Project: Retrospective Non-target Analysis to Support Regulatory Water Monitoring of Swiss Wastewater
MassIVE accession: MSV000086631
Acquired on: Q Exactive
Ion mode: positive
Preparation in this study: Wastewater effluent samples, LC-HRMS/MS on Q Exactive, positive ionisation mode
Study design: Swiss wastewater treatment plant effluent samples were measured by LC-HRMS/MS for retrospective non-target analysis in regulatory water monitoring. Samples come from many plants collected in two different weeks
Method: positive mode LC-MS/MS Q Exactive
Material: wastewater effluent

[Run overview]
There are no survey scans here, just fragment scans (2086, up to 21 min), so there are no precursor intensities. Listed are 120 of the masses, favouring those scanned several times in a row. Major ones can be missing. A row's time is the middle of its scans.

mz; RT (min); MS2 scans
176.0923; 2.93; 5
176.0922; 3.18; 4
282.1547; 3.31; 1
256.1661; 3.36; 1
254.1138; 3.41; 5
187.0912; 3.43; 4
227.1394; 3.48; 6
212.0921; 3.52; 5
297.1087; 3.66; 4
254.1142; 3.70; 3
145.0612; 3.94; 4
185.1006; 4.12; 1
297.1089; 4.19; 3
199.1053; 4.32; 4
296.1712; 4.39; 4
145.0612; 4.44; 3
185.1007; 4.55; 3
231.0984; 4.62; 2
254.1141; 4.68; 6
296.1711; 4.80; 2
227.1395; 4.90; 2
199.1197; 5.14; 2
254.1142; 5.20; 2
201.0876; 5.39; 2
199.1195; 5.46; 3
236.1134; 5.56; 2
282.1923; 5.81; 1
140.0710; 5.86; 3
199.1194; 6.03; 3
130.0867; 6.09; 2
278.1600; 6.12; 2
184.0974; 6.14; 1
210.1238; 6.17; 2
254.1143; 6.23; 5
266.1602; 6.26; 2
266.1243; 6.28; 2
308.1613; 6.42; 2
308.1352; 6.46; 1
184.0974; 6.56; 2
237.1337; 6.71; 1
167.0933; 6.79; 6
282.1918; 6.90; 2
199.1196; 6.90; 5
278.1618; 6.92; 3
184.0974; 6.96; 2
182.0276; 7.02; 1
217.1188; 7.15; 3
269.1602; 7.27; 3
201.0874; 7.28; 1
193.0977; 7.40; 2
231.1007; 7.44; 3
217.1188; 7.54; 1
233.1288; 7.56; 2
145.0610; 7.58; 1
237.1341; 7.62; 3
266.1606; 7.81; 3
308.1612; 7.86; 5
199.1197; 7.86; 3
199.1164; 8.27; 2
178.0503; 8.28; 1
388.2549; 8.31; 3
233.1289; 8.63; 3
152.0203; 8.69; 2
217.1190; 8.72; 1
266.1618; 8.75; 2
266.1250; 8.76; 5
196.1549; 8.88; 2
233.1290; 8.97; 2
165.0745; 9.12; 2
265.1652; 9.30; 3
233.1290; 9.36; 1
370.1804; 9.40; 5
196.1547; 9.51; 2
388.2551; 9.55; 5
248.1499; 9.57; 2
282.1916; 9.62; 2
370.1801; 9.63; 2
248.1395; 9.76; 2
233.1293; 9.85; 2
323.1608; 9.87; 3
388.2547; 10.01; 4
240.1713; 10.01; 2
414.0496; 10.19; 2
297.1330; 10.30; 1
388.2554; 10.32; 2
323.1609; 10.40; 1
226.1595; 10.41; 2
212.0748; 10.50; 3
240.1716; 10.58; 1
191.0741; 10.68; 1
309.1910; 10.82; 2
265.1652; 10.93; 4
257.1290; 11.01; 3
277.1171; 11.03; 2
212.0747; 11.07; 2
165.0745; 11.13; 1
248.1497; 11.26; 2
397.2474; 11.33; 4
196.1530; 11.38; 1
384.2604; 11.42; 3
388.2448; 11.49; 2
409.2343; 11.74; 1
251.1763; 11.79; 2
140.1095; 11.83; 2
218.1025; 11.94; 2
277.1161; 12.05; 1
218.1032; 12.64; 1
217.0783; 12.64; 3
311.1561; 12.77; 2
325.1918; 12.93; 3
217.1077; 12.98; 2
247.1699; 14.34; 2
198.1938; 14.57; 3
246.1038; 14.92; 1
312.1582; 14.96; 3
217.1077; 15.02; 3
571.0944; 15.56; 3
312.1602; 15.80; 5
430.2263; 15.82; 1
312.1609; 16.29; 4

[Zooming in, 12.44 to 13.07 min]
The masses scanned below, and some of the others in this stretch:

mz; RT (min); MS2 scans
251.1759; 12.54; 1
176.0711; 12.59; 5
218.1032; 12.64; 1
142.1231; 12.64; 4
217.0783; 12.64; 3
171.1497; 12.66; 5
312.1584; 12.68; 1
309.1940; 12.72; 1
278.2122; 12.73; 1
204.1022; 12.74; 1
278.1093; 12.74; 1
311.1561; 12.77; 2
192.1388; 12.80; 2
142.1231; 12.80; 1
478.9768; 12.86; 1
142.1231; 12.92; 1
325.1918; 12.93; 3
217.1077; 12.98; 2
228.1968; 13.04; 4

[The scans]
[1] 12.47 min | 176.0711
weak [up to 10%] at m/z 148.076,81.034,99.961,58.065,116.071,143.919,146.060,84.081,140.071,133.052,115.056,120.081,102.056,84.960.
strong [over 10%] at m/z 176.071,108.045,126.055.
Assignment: The ion is C10H10NO2+.
Assigned peaks: 81.034 C5H5O+; 108.045 C6H6NO+; 120.081 C8H10N+; 126.055 C6H8NO2+; 146.060 C9H8NO+; 148.076 C9H10NO+; 176.071 precursor

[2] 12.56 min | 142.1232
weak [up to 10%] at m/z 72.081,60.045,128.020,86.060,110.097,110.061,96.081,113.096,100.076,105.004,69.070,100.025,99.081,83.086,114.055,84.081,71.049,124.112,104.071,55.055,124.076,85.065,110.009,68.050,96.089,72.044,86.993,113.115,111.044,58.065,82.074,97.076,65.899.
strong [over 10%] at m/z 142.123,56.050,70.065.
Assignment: The ion is C8H16NO+.
Assigned peaks: 55.055 C4H7+; 56.050 C3H6N+; 60.045 C2H6NO+; 68.050 C4H6N+; 69.070 C5H9+; 70.065 C4H8N+; 71.049 C4H7O+; 72.081 C4H10N+; 83.086 C6H11+; 84.081 C5H10N+; 85.065 C5H9O+; 86.060 C4H8NO+; 96.081 C6H10N+; 99.081 C6H11O+; 100.076 C5H10NO+; 110.097 C7H12N+; 113.096 C7H13O+; 124.112 C8H14N+; 142.123 precursor

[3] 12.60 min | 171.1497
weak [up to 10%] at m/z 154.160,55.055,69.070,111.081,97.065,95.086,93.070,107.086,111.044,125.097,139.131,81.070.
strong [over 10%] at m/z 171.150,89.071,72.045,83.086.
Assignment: C9H19N2O+; most likely C9H18N2O as [M+H]+. No structure assigned.
Assigned peaks: 72.045 C3H6NO+; 83.086 C6H11+; 89.071 C3H9N2O+; 171.150 precursor
Chance of each structure for C9H18N2O [M+H]+: 3-Cyclohexyl-1,1-dimethylurea, CN(C)C(=O)NC1CCCCC1: 28%; something else: 72%

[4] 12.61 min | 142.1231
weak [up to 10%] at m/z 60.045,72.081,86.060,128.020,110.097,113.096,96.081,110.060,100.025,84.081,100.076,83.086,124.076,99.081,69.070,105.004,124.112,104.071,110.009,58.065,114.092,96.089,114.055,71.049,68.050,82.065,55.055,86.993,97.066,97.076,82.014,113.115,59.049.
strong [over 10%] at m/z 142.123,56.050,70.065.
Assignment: The ion is C8H16NO+.
Assigned peaks: 55.055 C4H7+; 56.050 C3H6N+; 58.065 C3H8N+; 60.045 C2H6NO+; 68.050 C4H6N+; 69.070 C5H9+; 70.065 C4H8N+; 71.049 C4H7O+; 72.081 C4H10N+; 82.065 C5H8N+; 83.086 C6H11+; 84.081 C5H10N+; 86.060 C4H8NO+; 96.081 C6H10N+; 97.066 C6H9O+; 99.081 C6H11O+; 100.076 C5H10NO+; 110.097 C7H12N+; 113.096 C7H13O+; 114.092 C6H12NO+; 124.112 C8H14N+; 142.123 precursor

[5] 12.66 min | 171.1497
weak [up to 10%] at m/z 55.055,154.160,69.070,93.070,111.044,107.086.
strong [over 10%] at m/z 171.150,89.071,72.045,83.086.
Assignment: C9H19N2O+; most likely C9H18N2O as [M+H]+. No structure assigned.
Assigned peaks: 72.045 C3H6NO+; 83.086 C6H11+; 89.071 C3H9N2O+; 171.150 precursor
Chance of each structure for C9H18N2O [M+H]+: 3-Cyclohexyl-1,1-dimethylurea, CN(C)C(=O)NC1CCCCC1: 28%; something else: 72%

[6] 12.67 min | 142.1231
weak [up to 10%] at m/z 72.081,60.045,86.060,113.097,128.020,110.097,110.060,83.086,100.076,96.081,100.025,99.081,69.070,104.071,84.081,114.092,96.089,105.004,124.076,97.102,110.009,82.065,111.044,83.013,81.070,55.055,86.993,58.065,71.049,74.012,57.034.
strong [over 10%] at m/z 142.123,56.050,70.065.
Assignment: The ion is C8H16NO+.
Assigned peaks: 55.055 C4H7+; 56.050 C3H6N+; 60.045 C2H6NO+; 69.070 C5H9+; 70.065 C4H8N+; 72.081 C4H10N+; 81.070 C6H9+; 82.065 C5H8N+; 83.086 C6H11+; 84.081 C5H10N+; 86.060 C4H8NO+; 96.081 C6H10N+; 97.102 C7H13+; 99.081 C6H11O+; 100.076 C5H10NO+; 110.097 C7H12N+; 113.097 C7H13O+; 114.092 C6H12NO+; 142.123 precursor

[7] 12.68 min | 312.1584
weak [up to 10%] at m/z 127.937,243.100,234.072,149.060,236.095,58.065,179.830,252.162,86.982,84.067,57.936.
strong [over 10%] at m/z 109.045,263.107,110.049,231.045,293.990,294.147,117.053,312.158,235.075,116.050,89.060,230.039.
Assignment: Mass differences fit H2O to 294.147. Small ions: 116.050 C8H6N+, 89.060 C4H9O2+, 58.065 C3H8N+. Formula: undetermined. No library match.

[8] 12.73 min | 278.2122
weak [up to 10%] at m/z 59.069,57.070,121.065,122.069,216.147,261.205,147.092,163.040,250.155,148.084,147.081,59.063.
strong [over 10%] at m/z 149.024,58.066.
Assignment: The ion is C17H28NO2+. Much of the strong signal is not assigned to this ion.

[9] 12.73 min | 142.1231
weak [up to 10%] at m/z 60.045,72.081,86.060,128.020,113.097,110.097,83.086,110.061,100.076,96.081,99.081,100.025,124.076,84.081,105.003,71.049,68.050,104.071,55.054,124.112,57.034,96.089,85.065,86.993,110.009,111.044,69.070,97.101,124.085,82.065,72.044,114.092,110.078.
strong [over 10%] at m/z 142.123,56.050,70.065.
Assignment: The ion is C8H16NO+.
Assigned peaks: 55.054 C4H7+; 56.050 C3H6N+; 57.034 C3H5O+; 60.045 C2H6NO+; 68.050 C4H6N+; 69.070 C5H9+; 70.065 C4H8N+; 71.049 C4H7O+; 72.081 C4H10N+; 83.086 C6H11+; 84.081 C5H10N+; 85.065 C5H9O+; 86.060 C4H8NO+; 96.081 C6H10N+; 97.101 C7H13+; 99.081 C6H11O+; 100.076 C5H10NO+; 110.097 C7H12N+; 113.097 C7H13O+; 124.112 C8H14N+; 142.123 precursor

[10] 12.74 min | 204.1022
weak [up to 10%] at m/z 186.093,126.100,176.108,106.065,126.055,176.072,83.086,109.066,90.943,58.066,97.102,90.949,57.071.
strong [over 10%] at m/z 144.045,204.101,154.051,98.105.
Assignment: The ion is C12H14NO2+.
Assigned peaks: 57.071 C4H9+; 58.066 C3H8N+; 83.086 C6H11+; 106.065 C7H8N+; 109.066 C7H9O+; 126.055 C6H8NO2+; 144.045 C9H6NO+; 176.072 C10H10NO2+; 176.108 C11H14NO+; 186.093 C12H12NO+; 204.101 precursor

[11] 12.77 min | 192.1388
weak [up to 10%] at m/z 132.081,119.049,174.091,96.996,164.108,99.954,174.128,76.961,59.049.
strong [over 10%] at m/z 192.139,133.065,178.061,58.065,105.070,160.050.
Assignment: The ion is C12H18NO+.
Assigned peaks: 58.065 C3H8N+; 59.049 C3H7O+; 105.070 C8H9+; 119.049 C8H7O+; 132.081 C9H10N+; 133.065 C9H9O+; 164.108 C10H14NO+; 174.128 C12H16N+; 192.139 precursor

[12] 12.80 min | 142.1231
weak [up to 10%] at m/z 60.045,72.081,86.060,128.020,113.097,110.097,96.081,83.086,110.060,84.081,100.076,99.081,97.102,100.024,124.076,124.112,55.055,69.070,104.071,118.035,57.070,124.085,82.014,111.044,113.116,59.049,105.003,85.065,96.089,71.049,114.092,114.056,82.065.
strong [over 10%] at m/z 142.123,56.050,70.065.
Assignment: The ion is C8H16NO+.
Assigned peaks: 55.055 C4H7+; 56.050 C3H6N+; 57.070 C4H9+; 59.049 C3H7O+; 60.045 C2H6NO+; 69.070 C5H9+; 70.065 C4H8N+; 71.049 C4H7O+; 72.081 C4H10N+; 83.086 C6H11+; 84.081 C5H10N+; 85.065 C5H9O+; 86.060 C4H8NO+; 96.081 C6H10N+; 97.102 C7H13+; 99.081 C6H11O+; 100.076 C5H10NO+; 110.097 C7H12N+; 113.097 C7H13O+; 124.112 C8H14N+; 142.123 precursor

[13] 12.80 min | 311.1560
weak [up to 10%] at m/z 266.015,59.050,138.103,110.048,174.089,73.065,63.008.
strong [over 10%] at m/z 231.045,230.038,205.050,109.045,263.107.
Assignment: Best ion formula, uncertain: C19H20FN2O+. A better scan would help confirm this. Much of the strong signal is not assigned to this ion.

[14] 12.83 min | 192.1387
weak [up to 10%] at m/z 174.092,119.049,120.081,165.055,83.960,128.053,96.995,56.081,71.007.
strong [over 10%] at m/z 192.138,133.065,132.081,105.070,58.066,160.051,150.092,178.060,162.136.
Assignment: The ion is C12H18NO+.
Assigned peaks: 58.066 C3H8N+; 105.070 C8H9+; 119.049 C8H7O+; 120.081 C8H10N+; 132.081 C9H10N+; 133.065 C9H9O+; 150.092 C9H12NO+; 192.138 precursor

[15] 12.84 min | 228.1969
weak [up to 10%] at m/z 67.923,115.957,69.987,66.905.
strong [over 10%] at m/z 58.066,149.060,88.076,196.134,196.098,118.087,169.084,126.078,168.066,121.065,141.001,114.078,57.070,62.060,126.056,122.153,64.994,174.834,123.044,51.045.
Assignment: The ion is C13H26NO2+. A better scan would help confirm this.

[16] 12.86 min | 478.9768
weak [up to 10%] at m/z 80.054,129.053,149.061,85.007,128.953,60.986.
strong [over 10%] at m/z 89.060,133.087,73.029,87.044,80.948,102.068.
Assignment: Small ions: 133.087 C6H13O3+, 89.060 C4H9O2+, 87.044 C4H7O2+, 73.029 C3H5O2+. Often a marker: 133.087 (polyethylene glycol unit), 89.060 (polyethylene glycol unit); isomers are possible. Formula: undetermined. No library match.

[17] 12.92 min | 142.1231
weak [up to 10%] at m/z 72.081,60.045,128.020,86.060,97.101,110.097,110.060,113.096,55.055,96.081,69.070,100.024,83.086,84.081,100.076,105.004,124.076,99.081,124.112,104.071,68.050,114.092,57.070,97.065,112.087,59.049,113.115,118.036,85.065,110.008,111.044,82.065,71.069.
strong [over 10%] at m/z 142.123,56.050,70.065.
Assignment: The ion is C8H16NO+.
Assigned peaks: 55.055 C4H7+; 56.050 C3H6N+; 57.070 C4H9+; 59.049 C3H7O+; 60.045 C2H6NO+; 68.050 C4H6N+; 69.070 C5H9+; 70.065 C4H8N+; 72.081 C4H10N+; 83.086 C6H11+; 84.081 C5H10N+; 85.065 C5H9O+; 86.060 C4H8NO+; 96.081 C6H10N+; 97.065 C6H9O+; 97.101 C7H13+; 99.081 C6H11O+; 100.076 C5H10NO+; 110.097 C7H12N+; 113.096 C7H13O+; 114.092 C6H12NO+; 124.112 C8H14N+; 142.123 precursor

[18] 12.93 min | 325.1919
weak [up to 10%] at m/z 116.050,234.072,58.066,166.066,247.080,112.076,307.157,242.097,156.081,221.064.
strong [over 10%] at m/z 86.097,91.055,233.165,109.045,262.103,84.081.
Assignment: The ion is C20H25N2O2+.
Assigned peaks: 84.081 C5H10N+; 86.097 C5H12N+; 91.055 C7H7+; 116.050 C8H6N+; 233.165 C14H21N2O+

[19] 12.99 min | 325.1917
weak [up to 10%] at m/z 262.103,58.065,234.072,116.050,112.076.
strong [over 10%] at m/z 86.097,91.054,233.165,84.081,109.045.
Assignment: The ion is C20H25N2O2+.
Assigned peaks: 84.081 C5H10N+; 86.097 C5H12N+; 91.054 C7H7+; 233.165 C14H21N2O+

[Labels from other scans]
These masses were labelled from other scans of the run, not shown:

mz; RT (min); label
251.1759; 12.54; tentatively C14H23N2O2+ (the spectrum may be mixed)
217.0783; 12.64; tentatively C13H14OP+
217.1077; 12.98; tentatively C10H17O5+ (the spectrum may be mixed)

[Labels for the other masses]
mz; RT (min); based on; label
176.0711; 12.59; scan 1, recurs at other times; C10H10NO2+ (perhaps background, or a peak's tail)
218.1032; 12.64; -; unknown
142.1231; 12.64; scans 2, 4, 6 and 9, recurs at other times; C8H16NO+ (perhaps background, or a peak's tail)
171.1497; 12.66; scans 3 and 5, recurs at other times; probably C9H18N2O [M+H]+ (perhaps background, or a peak's tail)
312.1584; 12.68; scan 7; unknown
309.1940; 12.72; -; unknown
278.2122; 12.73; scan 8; probably C17H28NO2+ (the spectrum may be mixed)
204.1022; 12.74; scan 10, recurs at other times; C12H14NO2+ (perhaps background, or a peak's tail)
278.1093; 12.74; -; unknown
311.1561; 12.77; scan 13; tentatively C19H20FN2O+ (the spectrum may be mixed)
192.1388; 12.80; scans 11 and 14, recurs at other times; C12H18NO+ (perhaps background, or a peak's tail)
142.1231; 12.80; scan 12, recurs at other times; C8H16NO+ (perhaps background, or a peak's tail)
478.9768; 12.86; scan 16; unknown
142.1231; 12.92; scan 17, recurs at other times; C8H16NO+ (perhaps background, or a peak's tail)
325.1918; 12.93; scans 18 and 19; C20H25N2O2+
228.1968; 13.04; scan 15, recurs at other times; probably C13H26NO2+ (perhaps background, or a peak's tail)